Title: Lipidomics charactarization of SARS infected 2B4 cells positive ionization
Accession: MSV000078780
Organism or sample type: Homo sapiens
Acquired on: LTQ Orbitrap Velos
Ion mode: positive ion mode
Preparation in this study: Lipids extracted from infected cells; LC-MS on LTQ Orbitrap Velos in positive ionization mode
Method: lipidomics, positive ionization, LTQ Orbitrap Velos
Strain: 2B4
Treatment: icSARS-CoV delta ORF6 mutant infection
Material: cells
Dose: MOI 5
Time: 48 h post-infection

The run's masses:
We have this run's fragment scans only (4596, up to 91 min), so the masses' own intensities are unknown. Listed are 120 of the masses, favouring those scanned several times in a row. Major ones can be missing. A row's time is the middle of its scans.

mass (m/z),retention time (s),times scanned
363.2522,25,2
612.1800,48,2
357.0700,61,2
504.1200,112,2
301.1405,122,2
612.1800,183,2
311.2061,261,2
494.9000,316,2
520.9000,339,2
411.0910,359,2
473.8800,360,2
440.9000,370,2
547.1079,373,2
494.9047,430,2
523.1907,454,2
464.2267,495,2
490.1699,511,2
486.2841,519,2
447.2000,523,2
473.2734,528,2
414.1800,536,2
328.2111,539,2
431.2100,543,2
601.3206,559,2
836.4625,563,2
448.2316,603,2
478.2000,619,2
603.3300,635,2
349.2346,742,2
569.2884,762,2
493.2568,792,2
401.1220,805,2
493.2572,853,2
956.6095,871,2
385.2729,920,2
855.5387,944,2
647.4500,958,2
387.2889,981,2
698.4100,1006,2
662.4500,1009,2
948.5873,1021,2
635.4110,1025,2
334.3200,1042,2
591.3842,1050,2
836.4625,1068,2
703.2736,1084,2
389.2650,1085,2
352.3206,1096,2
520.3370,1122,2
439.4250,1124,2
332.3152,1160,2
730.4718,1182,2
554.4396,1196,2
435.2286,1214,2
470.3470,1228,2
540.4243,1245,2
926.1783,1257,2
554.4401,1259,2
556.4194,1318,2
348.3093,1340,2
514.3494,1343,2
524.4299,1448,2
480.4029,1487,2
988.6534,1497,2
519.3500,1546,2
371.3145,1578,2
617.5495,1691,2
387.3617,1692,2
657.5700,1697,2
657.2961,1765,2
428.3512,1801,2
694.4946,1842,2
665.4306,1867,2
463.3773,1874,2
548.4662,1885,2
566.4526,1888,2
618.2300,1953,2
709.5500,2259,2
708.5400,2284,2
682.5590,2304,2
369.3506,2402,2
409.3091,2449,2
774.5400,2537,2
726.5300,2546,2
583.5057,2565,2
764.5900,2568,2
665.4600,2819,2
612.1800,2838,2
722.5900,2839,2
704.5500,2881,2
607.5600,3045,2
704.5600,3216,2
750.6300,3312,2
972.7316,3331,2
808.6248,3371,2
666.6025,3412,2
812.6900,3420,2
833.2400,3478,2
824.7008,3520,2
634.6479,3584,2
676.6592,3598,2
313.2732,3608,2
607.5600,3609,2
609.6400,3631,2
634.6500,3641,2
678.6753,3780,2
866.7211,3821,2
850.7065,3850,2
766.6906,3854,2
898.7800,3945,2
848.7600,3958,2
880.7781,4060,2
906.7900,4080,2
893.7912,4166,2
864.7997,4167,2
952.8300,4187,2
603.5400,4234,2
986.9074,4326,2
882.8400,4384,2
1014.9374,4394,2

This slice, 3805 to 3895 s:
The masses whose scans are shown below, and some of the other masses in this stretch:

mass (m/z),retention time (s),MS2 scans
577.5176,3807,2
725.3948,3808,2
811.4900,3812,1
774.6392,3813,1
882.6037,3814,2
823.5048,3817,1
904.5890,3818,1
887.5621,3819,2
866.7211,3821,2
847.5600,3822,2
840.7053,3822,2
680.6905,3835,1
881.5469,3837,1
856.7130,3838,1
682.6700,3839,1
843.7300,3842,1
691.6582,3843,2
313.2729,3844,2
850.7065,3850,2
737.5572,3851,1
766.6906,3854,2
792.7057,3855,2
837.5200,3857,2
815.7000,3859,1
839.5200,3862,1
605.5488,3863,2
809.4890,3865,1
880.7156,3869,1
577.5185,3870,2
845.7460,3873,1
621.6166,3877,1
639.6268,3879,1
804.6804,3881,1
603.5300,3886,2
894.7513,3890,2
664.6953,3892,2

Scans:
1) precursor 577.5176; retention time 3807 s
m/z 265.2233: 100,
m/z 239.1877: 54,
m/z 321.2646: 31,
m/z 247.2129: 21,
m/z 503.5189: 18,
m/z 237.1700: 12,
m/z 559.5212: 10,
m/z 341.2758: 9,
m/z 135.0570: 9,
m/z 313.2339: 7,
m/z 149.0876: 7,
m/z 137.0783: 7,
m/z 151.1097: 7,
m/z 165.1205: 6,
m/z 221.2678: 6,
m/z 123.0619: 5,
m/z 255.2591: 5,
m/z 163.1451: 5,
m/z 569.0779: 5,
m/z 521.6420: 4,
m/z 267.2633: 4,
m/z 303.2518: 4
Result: Tentative composition C37H69O4+. This scan alone may not settle the call. Some main peaks are unassigned, so the spectrum may be mixed.

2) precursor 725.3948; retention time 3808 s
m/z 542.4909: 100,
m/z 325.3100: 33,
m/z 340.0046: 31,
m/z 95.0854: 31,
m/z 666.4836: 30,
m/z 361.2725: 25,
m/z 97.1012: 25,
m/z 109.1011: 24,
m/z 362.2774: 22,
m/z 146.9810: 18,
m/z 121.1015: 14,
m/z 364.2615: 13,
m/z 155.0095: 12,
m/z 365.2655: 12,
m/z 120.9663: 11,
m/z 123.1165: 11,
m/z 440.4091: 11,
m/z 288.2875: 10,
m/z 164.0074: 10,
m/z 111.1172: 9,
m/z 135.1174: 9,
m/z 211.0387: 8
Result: Fragments with one fitting formula: 135.1174 C10H15+, 123.1165 C9H15+, 121.1015 C9H13+, 111.1172 C8H15+, 109.1011 C8H13+, 97.1012 C7H13+, 95.0854 C7H11+.

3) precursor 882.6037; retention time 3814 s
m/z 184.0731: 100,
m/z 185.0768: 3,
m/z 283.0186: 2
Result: Tentative composition C45H89NO13P+. (p = 0.89). Class: Glycerophospholipids. This ion alone may not settle the call.
Peaks: 184.0731 C5H15NO4P+

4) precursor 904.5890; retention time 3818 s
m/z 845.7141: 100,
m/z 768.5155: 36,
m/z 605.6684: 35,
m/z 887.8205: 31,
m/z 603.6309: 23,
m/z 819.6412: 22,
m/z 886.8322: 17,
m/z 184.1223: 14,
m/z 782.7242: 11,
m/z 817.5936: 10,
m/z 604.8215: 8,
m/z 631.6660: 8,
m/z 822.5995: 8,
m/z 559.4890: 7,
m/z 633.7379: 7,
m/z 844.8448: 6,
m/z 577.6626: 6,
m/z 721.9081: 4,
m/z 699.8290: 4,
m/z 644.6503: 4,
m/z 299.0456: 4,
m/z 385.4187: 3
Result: Tentative composition C47H87NO13P+. Some main peaks are unassigned, so the spectrum may be mixed.

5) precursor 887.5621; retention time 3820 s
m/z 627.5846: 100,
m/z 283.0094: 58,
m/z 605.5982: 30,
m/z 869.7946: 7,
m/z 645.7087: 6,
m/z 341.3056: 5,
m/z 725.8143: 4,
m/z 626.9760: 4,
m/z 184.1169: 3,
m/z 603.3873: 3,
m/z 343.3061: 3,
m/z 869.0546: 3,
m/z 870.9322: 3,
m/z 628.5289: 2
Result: C45H85NaO13P+; most likely C45H85O13P as [M+Na]+. No structure assigned. (p = 0.93). Class: Glycerophospholipids. This scan alone may not settle the call.
Peaks: 283.0094 C11H7O9+; 341.3056 C21H41O3+

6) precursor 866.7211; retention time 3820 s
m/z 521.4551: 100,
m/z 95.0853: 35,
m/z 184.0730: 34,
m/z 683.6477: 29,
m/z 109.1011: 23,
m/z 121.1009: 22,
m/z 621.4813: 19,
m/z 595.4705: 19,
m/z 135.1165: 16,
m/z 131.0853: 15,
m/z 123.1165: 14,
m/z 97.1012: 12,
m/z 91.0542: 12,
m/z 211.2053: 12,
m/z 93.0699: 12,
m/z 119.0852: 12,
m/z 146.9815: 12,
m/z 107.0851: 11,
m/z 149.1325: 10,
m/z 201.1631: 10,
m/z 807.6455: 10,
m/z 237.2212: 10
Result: C55H92O6, seen as [M+NH4]+: TG 52:7. Belongs to triacylglycerol.
Peaks: 91.0542 C7H7+; 93.0699 C7H9+; 95.0853 C7H11+; 97.1012 C7H13+; 107.0851 C8H11+; 109.1011 C8H13+; 119.0852 C9H11+; 121.1009 C9H13+; 123.1165 C9H15+; 131.0853 C10H11+; 135.1165 C10H15+; 149.1325 C11H17+; 201.1631 C15H21+; 211.2053 C14H27O+; 237.2212 C16H29O+; 521.4551 C33H61O4+; 595.4705 C39H63O4+

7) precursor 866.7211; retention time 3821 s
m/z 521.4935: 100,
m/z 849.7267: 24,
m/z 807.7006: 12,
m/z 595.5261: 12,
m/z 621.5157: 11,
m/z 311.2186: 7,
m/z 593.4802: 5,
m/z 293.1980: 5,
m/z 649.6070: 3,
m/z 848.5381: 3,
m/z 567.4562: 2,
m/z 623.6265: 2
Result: Tentative composition C55H96NO6+.
Peaks: 521.4935 C34H65O3+; 595.5261 C37H71O5+

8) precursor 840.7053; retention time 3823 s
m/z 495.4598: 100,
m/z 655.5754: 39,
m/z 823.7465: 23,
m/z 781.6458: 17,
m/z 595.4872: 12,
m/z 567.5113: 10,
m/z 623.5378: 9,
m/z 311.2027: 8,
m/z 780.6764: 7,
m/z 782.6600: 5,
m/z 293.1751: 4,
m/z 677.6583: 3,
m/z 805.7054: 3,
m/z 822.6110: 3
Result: Tentative composition C53H94NO6+.

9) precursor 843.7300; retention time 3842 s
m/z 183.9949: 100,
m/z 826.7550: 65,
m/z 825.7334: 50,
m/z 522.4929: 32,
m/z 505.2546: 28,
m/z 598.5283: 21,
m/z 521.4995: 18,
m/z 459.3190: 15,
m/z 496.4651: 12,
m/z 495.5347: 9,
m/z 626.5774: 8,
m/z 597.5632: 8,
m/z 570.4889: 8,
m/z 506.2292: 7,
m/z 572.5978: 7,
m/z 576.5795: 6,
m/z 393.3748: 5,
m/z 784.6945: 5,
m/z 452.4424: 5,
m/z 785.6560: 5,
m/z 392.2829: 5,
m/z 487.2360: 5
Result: Tentative composition C49H100N2O6P+. This scan alone may not settle the call.

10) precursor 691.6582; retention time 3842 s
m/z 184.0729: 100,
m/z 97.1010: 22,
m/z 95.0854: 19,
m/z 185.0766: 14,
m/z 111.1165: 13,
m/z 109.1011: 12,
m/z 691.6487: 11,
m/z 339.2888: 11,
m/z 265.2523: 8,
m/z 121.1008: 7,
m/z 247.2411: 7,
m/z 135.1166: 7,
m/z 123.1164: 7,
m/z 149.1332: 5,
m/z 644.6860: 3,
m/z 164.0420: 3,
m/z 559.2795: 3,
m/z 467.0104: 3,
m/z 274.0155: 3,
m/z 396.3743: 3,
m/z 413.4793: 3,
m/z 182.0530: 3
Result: Fragments with one fitting formula: 135.1166 C10H15+, 123.1164 C9H15+, 121.1008 C9H13+, 111.1165 C8H15+, 109.1011 C8H13+, 97.1010 C7H13+, 95.0854 C7H11+.

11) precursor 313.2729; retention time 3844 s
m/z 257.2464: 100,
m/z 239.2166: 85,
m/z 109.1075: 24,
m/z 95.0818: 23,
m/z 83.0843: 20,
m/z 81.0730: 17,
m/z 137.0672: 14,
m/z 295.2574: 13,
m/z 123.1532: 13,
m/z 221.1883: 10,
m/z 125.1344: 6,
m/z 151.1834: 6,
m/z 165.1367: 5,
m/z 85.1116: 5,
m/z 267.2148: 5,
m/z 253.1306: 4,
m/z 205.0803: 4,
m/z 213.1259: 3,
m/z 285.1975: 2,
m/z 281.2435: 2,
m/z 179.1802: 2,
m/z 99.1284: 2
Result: C19H37O3+; most likely C19H36O3 as [M+H]+. No structure assigned. Some main peaks are unassigned, so the spectrum may be mixed.

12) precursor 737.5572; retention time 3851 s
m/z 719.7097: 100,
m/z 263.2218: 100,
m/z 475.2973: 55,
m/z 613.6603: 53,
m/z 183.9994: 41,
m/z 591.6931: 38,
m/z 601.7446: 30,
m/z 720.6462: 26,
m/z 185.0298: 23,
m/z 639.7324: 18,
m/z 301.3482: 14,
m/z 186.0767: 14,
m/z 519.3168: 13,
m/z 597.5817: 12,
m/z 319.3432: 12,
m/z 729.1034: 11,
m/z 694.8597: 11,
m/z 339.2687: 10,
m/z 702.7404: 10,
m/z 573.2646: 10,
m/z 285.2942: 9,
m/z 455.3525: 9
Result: Tentative composition C42H78N2O6P+. This scan alone may not settle the call.

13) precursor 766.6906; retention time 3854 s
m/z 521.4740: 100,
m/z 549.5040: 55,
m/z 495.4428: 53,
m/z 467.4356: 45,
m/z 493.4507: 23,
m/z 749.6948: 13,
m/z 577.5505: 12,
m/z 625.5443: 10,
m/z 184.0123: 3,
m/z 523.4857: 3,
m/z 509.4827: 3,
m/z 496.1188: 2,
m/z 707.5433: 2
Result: Tentative composition C47H92NO6+.

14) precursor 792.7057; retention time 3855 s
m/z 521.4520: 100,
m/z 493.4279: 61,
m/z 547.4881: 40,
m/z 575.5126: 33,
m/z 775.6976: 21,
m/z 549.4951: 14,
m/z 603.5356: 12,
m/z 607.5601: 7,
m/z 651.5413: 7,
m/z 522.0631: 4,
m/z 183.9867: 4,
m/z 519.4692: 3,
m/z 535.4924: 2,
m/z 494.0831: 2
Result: Ion formula C49H94NO6+; adduct and structure open. This scan alone may not settle the call.

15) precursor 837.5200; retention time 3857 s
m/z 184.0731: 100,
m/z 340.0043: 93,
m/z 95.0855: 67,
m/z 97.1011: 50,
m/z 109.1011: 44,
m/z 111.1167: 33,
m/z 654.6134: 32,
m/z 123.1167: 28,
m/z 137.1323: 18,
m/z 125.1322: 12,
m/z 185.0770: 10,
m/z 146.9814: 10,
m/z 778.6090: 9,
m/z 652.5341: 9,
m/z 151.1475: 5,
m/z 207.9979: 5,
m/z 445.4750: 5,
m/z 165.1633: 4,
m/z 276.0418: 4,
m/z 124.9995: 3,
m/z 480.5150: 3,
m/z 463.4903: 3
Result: Fragments with one fitting formula: 151.1475 C11H19+, 137.1323 C10H17+, 125.1322 C9H17+, 123.1167 C9H15+, 111.1167 C8H15+, 109.1011 C8H13+, 97.1011 C7H13+, 95.0855 C7H11+.

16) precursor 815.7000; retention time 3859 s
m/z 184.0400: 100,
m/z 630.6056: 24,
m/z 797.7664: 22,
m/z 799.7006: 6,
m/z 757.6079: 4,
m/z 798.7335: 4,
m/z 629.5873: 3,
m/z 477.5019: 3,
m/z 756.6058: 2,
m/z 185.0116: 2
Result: Tentative composition C47H96N2O6P+. This scan alone may not settle the call.

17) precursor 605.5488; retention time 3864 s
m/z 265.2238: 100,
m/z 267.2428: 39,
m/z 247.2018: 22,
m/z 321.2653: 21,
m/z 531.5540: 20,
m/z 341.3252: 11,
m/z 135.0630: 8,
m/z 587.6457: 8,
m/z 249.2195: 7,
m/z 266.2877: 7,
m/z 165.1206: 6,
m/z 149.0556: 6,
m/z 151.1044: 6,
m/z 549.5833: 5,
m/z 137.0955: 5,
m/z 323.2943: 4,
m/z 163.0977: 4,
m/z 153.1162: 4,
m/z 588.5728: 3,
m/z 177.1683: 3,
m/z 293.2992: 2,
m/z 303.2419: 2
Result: Ion formula C39H73O4+; adduct and structure open. This scan alone may not settle the call. Some main peaks are unassigned, so the spectrum may be mixed.

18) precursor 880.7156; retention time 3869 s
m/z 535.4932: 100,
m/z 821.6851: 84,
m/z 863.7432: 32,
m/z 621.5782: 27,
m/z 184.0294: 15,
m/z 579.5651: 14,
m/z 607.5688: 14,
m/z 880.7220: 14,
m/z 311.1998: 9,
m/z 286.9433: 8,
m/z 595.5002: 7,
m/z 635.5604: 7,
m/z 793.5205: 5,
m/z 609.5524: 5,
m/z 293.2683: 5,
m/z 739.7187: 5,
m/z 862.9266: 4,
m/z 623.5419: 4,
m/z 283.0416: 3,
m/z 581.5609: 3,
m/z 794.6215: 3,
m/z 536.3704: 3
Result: Likely the lipid PC O-44:4 (C52H98NO7P, [M+H]+). This scan alone may not settle the call. (p = 0.71).
Peaks: 311.1998 C21H27O2+; 607.5688 C42H73NO+•; 621.5782 C40H77O4+; 880.7220 C52H99NO7P+ precursor

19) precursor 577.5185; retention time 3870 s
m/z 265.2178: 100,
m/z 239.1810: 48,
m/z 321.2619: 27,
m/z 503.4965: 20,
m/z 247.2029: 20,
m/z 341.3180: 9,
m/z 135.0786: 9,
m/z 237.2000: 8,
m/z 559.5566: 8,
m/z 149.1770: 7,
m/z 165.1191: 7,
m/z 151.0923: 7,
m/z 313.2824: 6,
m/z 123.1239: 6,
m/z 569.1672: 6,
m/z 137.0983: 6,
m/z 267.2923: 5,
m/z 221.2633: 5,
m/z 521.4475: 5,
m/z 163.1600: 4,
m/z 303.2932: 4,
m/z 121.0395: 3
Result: Ion formula C37H69O4+; adduct and structure open. This scan alone may not settle the call.

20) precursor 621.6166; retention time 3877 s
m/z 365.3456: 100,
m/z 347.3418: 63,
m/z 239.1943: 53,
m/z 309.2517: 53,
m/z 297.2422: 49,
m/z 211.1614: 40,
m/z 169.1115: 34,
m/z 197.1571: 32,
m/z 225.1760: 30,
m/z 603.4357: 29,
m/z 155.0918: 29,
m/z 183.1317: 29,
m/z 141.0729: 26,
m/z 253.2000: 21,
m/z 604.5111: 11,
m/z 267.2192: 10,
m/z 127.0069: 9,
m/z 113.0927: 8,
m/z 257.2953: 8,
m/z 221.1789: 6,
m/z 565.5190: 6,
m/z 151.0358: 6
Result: Tentative composition C41H81O3+. This scan alone may not settle the call. Some main peaks are unassigned, so the spectrum may be mixed.

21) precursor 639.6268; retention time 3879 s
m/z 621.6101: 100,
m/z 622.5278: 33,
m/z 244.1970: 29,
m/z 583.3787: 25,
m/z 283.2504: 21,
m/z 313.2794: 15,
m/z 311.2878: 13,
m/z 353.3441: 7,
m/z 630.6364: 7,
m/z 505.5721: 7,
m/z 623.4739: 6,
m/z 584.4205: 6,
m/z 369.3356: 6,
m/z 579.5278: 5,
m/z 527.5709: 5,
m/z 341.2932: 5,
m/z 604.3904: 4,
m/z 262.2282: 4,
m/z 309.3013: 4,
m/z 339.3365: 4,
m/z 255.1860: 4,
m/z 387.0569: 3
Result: Tentative composition C41H83O4+.

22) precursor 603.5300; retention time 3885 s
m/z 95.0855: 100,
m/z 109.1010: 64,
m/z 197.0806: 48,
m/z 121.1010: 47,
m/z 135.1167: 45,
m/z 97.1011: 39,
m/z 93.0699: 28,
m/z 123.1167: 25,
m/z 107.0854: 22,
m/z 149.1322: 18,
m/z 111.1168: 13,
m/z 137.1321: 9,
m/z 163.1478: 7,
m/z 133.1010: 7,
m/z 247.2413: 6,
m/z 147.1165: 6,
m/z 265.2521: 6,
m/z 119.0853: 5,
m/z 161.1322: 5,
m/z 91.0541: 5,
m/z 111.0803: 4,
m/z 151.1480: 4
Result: C39H71O4+; most likely C39H72O5 as [M+H-H2O]+. No structure assigned. (p = 0.89). Class: Glycerolipids.
Peaks: 91.0541 C7H7+; 93.0699 C7H9+; 95.0855 C7H11+; 97.1011 C7H13+; 107.0854 C8H11+; 109.1010 C8H13+; 111.0803 C7H11O+; 111.1168 C8H15+; 119.0853 C9H11+; 121.1010 C9H13+; 123.1167 C9H15+; 133.1010 C10H13+; 135.1167 C10H15+; 137.1321 C10H17+; 147.1165 C11H15+; 149.1322 C11H17+; 151.1480 C11H19+; 161.1322 C12H17+; 163.1478 C12H19+; 197.0806 C10H13O4+; 247.2413 C18H31+; 265.2521 C18H33O+

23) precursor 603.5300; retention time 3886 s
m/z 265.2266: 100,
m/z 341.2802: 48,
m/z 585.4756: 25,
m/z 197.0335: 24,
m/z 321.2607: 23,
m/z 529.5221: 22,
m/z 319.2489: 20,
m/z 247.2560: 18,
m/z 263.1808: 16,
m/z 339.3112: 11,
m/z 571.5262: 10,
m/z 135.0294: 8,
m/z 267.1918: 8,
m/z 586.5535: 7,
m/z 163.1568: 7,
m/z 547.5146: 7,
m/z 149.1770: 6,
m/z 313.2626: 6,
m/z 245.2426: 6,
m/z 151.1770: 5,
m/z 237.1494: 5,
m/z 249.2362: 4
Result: Ion formula C39H71O4+; adduct and structure open. This scan alone may not settle the call. Some main peaks are unassigned, so the spectrum may be mixed.

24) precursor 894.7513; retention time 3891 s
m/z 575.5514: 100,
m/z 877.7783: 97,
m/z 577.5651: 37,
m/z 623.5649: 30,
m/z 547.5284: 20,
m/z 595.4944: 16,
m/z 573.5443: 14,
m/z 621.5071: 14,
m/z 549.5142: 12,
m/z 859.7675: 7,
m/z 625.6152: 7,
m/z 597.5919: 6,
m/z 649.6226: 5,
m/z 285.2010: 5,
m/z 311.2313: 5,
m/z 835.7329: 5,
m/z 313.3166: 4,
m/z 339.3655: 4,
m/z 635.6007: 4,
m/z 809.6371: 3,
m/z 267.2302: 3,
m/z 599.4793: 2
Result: Tentative composition C57H100NO6+. (p = 0.80). Class: Glycerolipids.
Peaks: 573.5443 C35H73O5+; 575.5514 C42H71+; 595.4944 C36H67O6+; 621.5071 C38H69O6+; 623.5649 C42H73NO2+•

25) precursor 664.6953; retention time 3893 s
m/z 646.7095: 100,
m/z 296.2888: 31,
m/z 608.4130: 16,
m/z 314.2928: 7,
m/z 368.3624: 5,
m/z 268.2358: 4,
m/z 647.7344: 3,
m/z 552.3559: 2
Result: Ion formula C44H90NO2+; adduct and structure open. This scan alone may not settle the call. Some main peaks are unassigned, so the spectrum may be mixed.

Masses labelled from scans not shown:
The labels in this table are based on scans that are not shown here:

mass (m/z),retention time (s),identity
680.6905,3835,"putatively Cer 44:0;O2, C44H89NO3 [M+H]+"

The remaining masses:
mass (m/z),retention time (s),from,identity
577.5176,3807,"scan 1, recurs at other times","tentatively C37H69O4+ (the spectrum may be mixed) (perhaps background, or a peak's tail)"
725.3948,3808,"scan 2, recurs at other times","unknown (perhaps background, or a peak's tail)"
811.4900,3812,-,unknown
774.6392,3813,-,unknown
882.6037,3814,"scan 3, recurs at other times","tentatively C45H89NO13P+ (perhaps background, or a peak's tail)"
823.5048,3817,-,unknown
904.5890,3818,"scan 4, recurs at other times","tentatively C47H87NO13P+ (the spectrum may be mixed) (perhaps background, or a peak's tail)"
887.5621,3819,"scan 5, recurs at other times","probably C45H85O13P [M+Na]+ (perhaps background, or a peak's tail)"
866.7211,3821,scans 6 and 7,"putatively TG 52:7, C55H92O6 [M+NH4]+"
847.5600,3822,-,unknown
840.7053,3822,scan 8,tentatively C53H94NO6+
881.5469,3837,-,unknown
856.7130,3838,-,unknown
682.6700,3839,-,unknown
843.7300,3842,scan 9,tentatively C49H100N2O6P+
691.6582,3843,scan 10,unknown
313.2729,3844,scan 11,probably C19H36O3 [M+H]+ (the spectrum may be mixed)
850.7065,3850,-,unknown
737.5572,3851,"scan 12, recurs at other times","tentatively C42H78N2O6P+ (perhaps background, or a peak's tail)"
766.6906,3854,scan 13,tentatively C47H92NO6+
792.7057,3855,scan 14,probably C49H94NO6+
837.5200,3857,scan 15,unknown
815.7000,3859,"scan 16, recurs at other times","tentatively C47H96N2O6P+ (perhaps background, or a peak's tail)"
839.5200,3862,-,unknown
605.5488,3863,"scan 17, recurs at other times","probably C39H73O4+ (the spectrum may be mixed) (perhaps background, or a peak's tail)"
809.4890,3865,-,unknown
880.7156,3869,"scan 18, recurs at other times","likely PC O-44:4, C52H98NO7P [M+H]+ (perhaps background, or a peak's tail)"
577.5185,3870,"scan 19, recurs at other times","probably C37H69O4+ (perhaps background, or a peak's tail)"
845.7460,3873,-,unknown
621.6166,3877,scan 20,tentatively C41H81O3+ (the spectrum may be mixed)
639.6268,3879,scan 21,tentatively C41H83O4+
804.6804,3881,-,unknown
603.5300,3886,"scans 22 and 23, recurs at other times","probably C39H72O5 [M+H-H2O]+ (perhaps background, or a peak's tail)"
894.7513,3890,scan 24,tentatively C57H100NO6+
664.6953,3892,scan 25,probably C44H90NO2+ (the spectrum may be mixed)